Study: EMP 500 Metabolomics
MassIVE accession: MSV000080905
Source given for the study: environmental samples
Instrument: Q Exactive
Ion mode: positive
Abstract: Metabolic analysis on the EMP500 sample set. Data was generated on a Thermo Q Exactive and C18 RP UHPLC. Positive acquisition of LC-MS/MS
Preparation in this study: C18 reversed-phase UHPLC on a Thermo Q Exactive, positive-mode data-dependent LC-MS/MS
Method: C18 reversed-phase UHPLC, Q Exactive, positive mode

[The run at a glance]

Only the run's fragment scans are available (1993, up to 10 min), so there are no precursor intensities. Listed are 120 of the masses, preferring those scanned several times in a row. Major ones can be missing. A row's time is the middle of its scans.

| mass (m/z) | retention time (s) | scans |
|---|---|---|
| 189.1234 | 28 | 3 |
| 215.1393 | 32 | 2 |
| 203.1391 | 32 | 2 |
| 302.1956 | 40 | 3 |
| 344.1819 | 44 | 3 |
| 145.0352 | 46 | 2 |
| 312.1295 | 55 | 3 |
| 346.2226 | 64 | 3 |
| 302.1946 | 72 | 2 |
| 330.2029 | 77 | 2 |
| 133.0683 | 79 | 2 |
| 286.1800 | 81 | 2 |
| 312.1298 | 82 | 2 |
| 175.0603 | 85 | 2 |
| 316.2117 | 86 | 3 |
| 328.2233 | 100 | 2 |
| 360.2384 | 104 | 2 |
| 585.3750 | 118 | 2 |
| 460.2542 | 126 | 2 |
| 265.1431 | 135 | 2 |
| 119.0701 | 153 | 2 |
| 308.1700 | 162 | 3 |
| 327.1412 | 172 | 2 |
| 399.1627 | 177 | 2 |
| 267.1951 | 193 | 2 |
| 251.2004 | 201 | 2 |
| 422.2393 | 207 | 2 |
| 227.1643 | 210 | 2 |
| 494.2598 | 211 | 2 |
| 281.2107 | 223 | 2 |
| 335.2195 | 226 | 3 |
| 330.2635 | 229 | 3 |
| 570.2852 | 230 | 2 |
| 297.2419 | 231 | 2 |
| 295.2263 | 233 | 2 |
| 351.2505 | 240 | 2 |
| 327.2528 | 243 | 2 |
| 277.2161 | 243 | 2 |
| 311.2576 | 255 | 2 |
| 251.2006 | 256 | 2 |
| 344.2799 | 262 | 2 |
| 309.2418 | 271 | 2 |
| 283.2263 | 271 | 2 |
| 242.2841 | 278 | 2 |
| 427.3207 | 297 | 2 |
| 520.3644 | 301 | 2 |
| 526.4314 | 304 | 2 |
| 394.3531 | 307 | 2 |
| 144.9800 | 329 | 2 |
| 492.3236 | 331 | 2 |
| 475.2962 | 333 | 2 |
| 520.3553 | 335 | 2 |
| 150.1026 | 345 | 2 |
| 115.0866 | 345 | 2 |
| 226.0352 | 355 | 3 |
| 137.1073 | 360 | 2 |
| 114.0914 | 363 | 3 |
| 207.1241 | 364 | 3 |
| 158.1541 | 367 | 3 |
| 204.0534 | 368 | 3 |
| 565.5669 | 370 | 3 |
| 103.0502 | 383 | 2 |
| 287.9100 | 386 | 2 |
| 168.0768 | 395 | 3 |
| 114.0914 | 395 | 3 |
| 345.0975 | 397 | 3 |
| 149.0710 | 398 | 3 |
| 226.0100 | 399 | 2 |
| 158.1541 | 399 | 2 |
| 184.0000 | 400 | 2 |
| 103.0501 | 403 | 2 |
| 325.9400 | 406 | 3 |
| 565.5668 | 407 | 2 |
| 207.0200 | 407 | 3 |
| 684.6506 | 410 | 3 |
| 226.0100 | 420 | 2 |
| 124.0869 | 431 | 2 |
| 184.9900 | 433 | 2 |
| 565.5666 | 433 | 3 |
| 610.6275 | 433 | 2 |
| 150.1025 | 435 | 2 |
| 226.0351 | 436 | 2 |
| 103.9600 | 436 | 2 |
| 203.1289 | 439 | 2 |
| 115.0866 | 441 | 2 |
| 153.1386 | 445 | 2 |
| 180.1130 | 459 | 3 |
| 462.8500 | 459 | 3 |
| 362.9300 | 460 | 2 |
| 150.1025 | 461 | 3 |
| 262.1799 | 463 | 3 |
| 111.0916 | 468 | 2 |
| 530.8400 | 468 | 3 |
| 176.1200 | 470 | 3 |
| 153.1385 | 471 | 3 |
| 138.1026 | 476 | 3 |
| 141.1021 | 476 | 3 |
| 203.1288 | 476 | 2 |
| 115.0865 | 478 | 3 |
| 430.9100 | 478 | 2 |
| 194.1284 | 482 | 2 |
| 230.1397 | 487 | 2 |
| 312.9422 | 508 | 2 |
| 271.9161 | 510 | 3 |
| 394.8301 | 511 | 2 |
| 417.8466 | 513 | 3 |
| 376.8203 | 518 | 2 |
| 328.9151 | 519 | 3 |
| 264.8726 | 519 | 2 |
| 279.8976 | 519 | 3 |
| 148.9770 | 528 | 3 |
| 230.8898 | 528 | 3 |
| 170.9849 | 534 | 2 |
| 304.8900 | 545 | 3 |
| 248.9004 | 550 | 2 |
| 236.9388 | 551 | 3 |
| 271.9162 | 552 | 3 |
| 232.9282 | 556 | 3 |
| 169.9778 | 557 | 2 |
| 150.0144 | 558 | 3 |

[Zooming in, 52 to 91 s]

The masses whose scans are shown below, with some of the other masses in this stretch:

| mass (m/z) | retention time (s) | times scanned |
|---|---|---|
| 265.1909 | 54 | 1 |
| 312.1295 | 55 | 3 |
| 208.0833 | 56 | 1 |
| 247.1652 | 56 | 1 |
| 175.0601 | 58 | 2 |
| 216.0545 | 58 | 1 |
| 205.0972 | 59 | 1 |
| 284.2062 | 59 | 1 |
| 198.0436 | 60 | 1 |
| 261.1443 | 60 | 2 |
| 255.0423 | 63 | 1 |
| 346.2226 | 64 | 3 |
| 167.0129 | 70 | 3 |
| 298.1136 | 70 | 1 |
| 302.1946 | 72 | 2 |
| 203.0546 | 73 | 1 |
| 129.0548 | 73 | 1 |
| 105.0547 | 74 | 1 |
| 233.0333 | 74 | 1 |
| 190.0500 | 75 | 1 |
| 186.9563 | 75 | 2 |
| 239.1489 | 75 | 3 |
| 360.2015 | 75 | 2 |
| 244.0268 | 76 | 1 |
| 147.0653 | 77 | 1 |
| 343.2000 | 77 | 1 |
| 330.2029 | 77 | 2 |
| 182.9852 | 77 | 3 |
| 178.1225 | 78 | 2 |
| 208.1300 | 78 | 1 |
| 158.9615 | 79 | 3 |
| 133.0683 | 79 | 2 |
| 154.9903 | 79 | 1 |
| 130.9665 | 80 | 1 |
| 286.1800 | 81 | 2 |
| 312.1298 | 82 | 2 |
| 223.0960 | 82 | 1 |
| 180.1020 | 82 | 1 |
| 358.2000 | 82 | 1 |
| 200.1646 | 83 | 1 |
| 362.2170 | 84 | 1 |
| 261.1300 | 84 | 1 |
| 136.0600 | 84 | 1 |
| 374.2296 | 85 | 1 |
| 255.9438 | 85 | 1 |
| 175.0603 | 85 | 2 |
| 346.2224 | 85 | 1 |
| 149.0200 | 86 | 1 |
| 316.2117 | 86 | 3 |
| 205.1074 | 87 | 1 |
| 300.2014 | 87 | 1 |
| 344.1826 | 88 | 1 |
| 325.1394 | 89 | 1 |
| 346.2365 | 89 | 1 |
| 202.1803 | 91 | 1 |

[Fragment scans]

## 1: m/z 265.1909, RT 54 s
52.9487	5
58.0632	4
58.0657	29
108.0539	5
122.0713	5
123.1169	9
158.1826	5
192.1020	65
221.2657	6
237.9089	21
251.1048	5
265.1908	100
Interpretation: Tentative composition C15H25N2O2+.
Peak assignments: m/z 265.1908 precursor; m/z 192.1020 C11H14NO2+ (C4H11N lost); m/z 123.1169 C9H15+; m/z 58.0657 C3H8N+

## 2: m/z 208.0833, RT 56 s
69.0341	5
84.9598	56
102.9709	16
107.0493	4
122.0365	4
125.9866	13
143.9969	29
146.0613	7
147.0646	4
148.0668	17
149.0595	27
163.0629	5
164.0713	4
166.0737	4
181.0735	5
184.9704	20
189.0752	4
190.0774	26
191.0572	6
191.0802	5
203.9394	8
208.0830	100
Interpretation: Losses from the precursor: NH3 to 191.0572. By mass alone: 69.0341 C4H5O+. No confident formula. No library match.

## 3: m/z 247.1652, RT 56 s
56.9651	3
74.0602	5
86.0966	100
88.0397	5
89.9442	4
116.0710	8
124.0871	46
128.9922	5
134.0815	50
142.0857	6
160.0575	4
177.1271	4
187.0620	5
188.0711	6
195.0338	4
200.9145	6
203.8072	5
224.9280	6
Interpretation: C11H23N2O4+; most likely C11H22N2O4 as [M+H]+. No structure assigned. Class: Carboxylic acids and derivatives.
Peak assignments: m/z 142.0857 C7H12NO2+; m/z 134.0815 C5H12NO3+; m/z 116.0710 C5H10NO2+; m/z 88.0397 C3H6NO2+; m/z 86.0966 C5H12N+; m/z 74.0602 C3H8NO+

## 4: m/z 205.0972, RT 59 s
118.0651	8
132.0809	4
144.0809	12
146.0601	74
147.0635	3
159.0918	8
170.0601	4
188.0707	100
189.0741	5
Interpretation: [M+H]+, C11H12N2O2, NC(Cc1c[nH]c2ccccc12)C(=O)O, Tryptophan [level 2] Ambiguous: O=C(O)CNCc1c[nH]c2ccccc12 fits too. Belongs to Organoheterocyclic compounds / Indoles and derivatives.
Peak assignments: m/z 188.0707 C11H10NO2+ (NH3 lost); m/z 170.0601 C11H8NO+ (H2O + NH3 lost); m/z 159.0918 C10H11N2+ (CH2O2 lost); m/z 146.0601 C9H8NO+ (C2H5NO lost); m/z 144.0809 C10H10N+ (CH3NO2 lost); m/z 132.0809 C9H10N+ (C2H3NO2 lost); m/z 118.0651 C8H8N+ (C3H5NO2 lost)

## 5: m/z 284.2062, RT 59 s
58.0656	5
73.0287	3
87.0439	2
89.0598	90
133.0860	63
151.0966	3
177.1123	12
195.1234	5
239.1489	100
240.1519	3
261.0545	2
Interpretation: C12H30NO6+; most likely C12H26O6 as [M+NH4]+. No structure assigned. Class: Organooxygen compounds.
Chance of each structure for C12H26O6 [M+NH4]+: 3,6,9,12,15-Pentaoxaheptadecan-1-ol, CCOCCOCCOCCOCCOCCO (0.54); something else (0.46)
Peak assignments: m/z 239.1489 C10H23O6+ (C2H7N lost); m/z 195.1234 C8H19O5+ (C4H11NO lost); m/z 133.0860 C6H13O3+; m/z 89.0598 C4H9O2+

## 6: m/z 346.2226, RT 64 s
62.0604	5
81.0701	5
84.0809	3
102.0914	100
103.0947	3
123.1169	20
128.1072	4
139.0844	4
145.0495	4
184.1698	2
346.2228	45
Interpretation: C17H32NO6+; most likely C17H31NO6 as [M+H]+. No structure assigned.
Chance of each structure for C17H31NO6 [M+H]+: CC1(C)CC(OC(=O)CCC(=O)OCCO)CC(C)(C)N1CCO (in silico) (0.16); CC1(C)CC(OCCOC(=O)CCC(=O)O)CC(C)(C)N1CCO (in silico) (0.05); something else (0.79)
Peak assignments: m/z 346.2228 precursor; m/z 145.0495 C6H9O4+; m/z 123.1169 C9H15+; m/z 102.0914 C5H12NO+; m/z 81.0701 C6H9+; m/z 62.0604 C2H8NO+

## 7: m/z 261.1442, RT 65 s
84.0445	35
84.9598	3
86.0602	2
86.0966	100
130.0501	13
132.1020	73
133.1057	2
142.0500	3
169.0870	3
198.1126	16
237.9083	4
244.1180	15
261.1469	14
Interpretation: Level 2: gamma-Glutamylleucine | C11H20N2O5 | [M+H]+ | CC(C)CC(NC(=O)CCC(N)C(=O)O)C(=O)O No standard was run, so an isomer is possible. Belongs to Carboxylic acids and derivatives.
Peak assignments: m/z 261.1469 precursor; m/z 244.1180 C11H18NO5+ (NH3 lost); m/z 198.1126 C10H16NO3+ (CH5NO2 lost); m/z 169.0870 C9H13O3+ (C2H8N2O2 lost); m/z 142.0500 C6H8NO3+; m/z 132.1020 C6H14NO2+; m/z 130.0501 C5H8NO3+; m/z 86.0966 C5H12N+; m/z 86.0602 C4H8NO+; m/z 84.0445 C4H6NO+

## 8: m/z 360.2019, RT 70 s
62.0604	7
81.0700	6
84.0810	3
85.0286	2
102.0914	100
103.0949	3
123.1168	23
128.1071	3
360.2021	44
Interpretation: C17H30NO7+; most likely C17H29NO7 as [M+H]+. No structure assigned.
Chance of each structure for C17H29NO7 [M+H]+: CC1(C)CC(OC(=O)CC(CC(=O)O)C(=O)O)CC(C)(C)N1CCO (in silico) (0.13); something else (0.87)
Peak assignments: m/z 360.2021 precursor; m/z 123.1168 C9H15+; m/z 102.0914 C5H12NO+; m/z 81.0700 C6H9+; m/z 62.0604 C2H8NO+

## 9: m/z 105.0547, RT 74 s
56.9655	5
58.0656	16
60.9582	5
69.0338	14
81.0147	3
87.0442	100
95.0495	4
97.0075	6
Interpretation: C4H9O3+; most likely C4H8O3 as [M+H]+. No structure assigned.
Peak assignments: m/z 87.0442 C4H7O2+ (H2O lost); m/z 69.0338 C4H5O+ (2 H2O lost)

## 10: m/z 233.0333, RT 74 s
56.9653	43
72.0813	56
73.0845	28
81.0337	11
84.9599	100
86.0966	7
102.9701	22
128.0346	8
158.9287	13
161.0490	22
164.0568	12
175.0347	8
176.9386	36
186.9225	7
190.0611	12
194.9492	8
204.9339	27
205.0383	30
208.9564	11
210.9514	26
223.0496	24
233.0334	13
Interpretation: Losses from the precursor: CO to 205.0383. By mass alone: 128.0346 C5H6NO3+, 81.0337 C5H5O+. No confident formula. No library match.

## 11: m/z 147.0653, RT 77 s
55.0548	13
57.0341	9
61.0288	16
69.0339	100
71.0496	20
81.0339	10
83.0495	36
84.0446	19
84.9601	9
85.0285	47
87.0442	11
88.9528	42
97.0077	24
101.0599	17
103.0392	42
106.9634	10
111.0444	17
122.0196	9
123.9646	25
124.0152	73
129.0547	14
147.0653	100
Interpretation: Composition C6H11O4+; not identified further. Possibly formed in the source.
Peak assignments: m/z 147.0653 precursor; m/z 129.0547 C6H9O3+ (H2O lost); m/z 111.0444 C6H7O2+ (2 H2O lost); m/z 103.0392 C4H7O3+ (C2H4O lost); m/z 101.0599 C5H9O2+ (CH2O2 lost); m/z 87.0442 C4H7O2+ (C2H4O2 lost); m/z 85.0285 C4H5O2+ (C2H6O2 lost); m/z 83.0495 C5H7O+ (CH2O2 + H2O lost); m/z 81.0339 C5H5O+; m/z 71.0496 C4H7O+ (C2H4O3 lost); m/z 69.0339 C4H5O+ (C2H6O3 lost); m/z 61.0288 C2H5O2+ (C4H6O2 lost); m/z 57.0341 C3H5O+ (C3H6O3 lost); m/z 55.0548 C4H7+ (C2H4O4 lost)

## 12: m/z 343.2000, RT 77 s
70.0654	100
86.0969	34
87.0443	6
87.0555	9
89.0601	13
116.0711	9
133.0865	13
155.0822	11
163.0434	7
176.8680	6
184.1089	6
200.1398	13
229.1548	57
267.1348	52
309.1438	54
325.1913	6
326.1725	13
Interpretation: C15H27N4O5+; most likely C15H26N4O5 as [M+H]+. No structure assigned.
Peak assignments: m/z 326.1725 C15H24N3O5+ (NH3 lost); m/z 267.1348 C13H19N2O4+ (C2H8N2O lost); m/z 229.1548 C11H21N2O3+; m/z 200.1398 C9H18N3O2+; m/z 184.1089 C8H14N3O2+; m/z 155.0822 C7H11N2O2+; m/z 133.0865 C6H13O3+; m/z 116.0711 C5H10NO2+; m/z 89.0601 C4H9O2+; m/z 87.0555 C3H7N2O+; m/z 87.0443 C4H7O2+; m/z 86.0969 C5H12N+; m/z 70.0654 C4H8N+

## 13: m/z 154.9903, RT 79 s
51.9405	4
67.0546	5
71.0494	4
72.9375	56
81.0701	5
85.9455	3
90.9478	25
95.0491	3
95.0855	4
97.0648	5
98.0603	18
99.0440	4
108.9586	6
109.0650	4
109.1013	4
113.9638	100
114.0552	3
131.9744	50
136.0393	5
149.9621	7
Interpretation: Reads as inorganic or metal-containing ion.

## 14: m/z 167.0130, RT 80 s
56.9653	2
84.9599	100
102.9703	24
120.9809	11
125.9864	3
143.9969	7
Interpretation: Reads as inorganic or metal-containing ion.

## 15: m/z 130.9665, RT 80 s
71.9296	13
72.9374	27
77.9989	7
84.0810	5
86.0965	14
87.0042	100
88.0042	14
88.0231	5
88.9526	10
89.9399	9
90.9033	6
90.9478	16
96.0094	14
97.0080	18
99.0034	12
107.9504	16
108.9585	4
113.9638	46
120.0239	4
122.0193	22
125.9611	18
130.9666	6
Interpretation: Probably not a sample metabolite as such: iron adduct ion, FeC2H5NO2+.

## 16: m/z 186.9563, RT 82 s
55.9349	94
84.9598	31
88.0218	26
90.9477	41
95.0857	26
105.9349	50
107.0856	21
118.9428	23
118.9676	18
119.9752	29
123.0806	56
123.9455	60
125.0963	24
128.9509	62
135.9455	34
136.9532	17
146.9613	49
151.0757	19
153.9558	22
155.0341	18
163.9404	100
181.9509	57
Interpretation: Reads as inorganic or metal-containing ion.

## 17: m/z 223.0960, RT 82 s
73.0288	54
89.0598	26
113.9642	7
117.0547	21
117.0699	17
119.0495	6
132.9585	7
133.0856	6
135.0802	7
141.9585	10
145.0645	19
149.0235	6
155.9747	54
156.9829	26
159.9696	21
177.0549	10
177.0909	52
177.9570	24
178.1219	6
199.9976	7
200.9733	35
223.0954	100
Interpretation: Composition C12H15O4+; not identified further. A better scan would help confirm this.
Peak assignments: m/z 223.0954 precursor; m/z 177.0909 C11H13O2+ (CH2O2 lost); m/z 177.0549 C10H9O3+ (C2H6O lost); m/z 149.0235 C8H5O3+ (C4H10O lost); m/z 145.0645 C10H9O+ (C2H6O3 lost); m/z 135.0802 C9H11O+ (C3H4O3 lost); m/z 119.0495 C8H7O+; m/z 117.0699 C9H9+; m/z 117.0547 C5H9O3+; m/z 89.0598 C4H9O2+; m/z 73.0288 C3H5O2+

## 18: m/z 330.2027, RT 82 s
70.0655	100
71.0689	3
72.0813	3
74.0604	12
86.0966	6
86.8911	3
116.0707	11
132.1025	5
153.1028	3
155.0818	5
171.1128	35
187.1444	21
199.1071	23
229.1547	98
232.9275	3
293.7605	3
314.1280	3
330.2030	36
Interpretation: C15H28N3O5+; most likely C15H27N3O5 as [M+H]+. No structure assigned.
Chance of each structure for C15H27N3O5 [M+H]+: Thr-Pro-Ile, CCC(C)C(NC(=O)C1CCCN1C(=O)C(N)C(C)O)C(=O)O (0.50); Thr-Pro-Leu, CC(C)CC(NC(=O)C1CCCN1C(=O)C(N)C(C)O)C(=O)O (0.09); something else (0.41)
Peak assignments: m/z 330.2030 precursor; m/z 229.1547 C11H21N2O3+; m/z 199.1071 C9H15N2O3+; m/z 187.1444 C9H19N2O2+; m/z 171.1128 C8H15N2O2+; m/z 155.0818 C7H11N2O2+; m/z 132.1025 C6H14NO2+; m/z 116.0707 C5H10NO2+; m/z 86.0966 C5H12N+; m/z 74.0604 C3H8NO+; m/z 70.0655 C4H8N+

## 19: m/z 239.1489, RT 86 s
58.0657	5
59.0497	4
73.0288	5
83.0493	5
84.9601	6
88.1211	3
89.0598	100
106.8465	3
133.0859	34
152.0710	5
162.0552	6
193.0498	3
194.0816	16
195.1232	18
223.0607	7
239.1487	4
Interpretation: [M+H]+ of C10H22O6; best candidate, uncertain: pentaethylene glycol, OCCOCCOCCOCCOCCO.
Chance of each structure for C10H22O6 [M+H]+: pentaethylene glycol, OCCOCCOCCOCCOCCO (0.52); 4-[2-[2-(2-hydroxyethoxy)ethoxy]ethoxy]butane-1,3-diol, OCCOCCOCCOCC(O)CCO (0.05); something else (0.43)
Peak assignments: m/z 239.1487 precursor; m/z 195.1232 C8H19O5+ (C2H4O lost); m/z 133.0859 C6H13O3+; m/z 89.0598 C4H9O2+; m/z 83.0493 C5H7O+; m/z 73.0288 C3H5O2+

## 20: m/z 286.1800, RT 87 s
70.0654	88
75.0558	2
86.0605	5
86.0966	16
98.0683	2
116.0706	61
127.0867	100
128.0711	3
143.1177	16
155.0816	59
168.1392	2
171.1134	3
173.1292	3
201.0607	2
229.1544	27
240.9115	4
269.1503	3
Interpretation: By mass alone: 116.0706 C5H10NO2+, 86.0966 C5H12N+, 70.0654 C4H8N+. Often a marker: 86.0966 (leucine or isoleucine immonium), 70.0654 (proline immonium); isomers are possible. No confident formula. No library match.

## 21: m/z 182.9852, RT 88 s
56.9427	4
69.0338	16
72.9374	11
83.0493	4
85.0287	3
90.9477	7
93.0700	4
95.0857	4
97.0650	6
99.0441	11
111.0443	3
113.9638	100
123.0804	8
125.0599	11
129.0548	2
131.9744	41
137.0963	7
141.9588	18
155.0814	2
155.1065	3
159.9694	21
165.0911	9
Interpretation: Probably not a sample metabolite as such: iron adduct ion, FeC5H7N2O2+. A better scan would help confirm this.

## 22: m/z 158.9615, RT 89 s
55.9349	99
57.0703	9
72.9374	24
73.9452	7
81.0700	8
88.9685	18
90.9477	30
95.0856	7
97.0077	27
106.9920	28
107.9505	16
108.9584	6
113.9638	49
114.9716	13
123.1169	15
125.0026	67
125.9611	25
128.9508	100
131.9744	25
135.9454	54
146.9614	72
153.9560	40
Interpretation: Reads as salt cluster ion.

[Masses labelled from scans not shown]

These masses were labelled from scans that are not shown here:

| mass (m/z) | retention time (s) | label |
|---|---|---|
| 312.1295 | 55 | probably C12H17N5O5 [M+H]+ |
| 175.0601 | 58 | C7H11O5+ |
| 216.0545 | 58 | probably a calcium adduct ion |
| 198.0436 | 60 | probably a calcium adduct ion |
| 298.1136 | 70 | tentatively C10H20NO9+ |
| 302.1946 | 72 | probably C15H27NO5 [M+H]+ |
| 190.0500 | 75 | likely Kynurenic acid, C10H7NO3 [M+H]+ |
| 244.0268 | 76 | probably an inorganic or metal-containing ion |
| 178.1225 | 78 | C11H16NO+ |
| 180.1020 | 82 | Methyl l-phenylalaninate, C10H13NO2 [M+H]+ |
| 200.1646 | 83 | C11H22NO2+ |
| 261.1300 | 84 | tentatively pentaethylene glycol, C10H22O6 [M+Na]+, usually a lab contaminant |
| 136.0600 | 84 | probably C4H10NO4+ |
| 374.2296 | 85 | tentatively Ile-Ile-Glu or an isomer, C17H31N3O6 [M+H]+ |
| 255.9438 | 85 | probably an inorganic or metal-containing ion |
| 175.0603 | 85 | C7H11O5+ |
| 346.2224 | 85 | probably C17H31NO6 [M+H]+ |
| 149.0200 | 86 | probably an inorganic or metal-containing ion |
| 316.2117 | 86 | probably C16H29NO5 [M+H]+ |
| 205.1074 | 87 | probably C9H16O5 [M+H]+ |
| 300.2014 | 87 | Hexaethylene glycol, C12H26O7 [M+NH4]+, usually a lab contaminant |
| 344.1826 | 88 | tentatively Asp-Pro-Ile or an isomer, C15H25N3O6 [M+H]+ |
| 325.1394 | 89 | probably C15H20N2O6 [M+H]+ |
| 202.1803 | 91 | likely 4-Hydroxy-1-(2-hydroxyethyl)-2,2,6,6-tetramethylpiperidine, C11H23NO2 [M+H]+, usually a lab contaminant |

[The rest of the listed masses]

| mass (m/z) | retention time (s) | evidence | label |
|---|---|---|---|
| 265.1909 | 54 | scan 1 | tentatively C15H25N2O2+ |
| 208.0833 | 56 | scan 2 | unassigned |
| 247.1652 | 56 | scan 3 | probably C11H22N2O4 [M+H]+ |
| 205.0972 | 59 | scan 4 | putatively Tryptophan or an isomer, C11H12N2O2 [M+H]+ |
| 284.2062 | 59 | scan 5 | probably C12H26O6 [M+NH4]+ |
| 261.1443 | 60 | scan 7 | putatively gamma-Glutamylleucine or an isomer, C11H20N2O5 [M+H]+ |
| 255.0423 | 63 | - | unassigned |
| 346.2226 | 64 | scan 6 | probably C17H31NO6 [M+H]+ |
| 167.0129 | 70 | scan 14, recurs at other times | probably an inorganic or metal-containing ion (perhaps background, or a peak's tail) |
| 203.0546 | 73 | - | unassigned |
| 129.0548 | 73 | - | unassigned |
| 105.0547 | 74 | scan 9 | probably C4H8O3 [M+H]+ |
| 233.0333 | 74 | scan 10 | unassigned |
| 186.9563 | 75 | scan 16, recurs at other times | probably an inorganic or metal-containing ion (perhaps background, or a peak's tail) |
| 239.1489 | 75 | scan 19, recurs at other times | tentatively pentaethylene glycol, C10H22O6 [M+H]+, usually a lab contaminant (perhaps background, or a peak's tail) |
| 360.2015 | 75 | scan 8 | probably C17H29NO7 [M+H]+ |
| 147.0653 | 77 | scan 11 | C6H11O4+ |
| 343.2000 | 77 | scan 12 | probably C15H26N4O5 [M+H]+ |
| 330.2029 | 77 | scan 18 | probably C15H27N3O5 [M+H]+ |
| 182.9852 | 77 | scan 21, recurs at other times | probably an iron adduct ion (perhaps background, or a peak's tail) |
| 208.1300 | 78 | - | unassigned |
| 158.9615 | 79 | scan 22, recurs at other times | probably a salt cluster ion (perhaps background, or a peak's tail) |
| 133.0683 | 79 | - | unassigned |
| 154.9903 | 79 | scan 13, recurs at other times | probably an inorganic or metal-containing ion (perhaps background, or a peak's tail) |
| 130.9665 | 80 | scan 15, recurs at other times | probably an iron adduct ion (perhaps background, or a peak's tail) |
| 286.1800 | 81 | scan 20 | unassigned |
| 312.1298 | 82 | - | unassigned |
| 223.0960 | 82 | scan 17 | probably C12H15O4+ |
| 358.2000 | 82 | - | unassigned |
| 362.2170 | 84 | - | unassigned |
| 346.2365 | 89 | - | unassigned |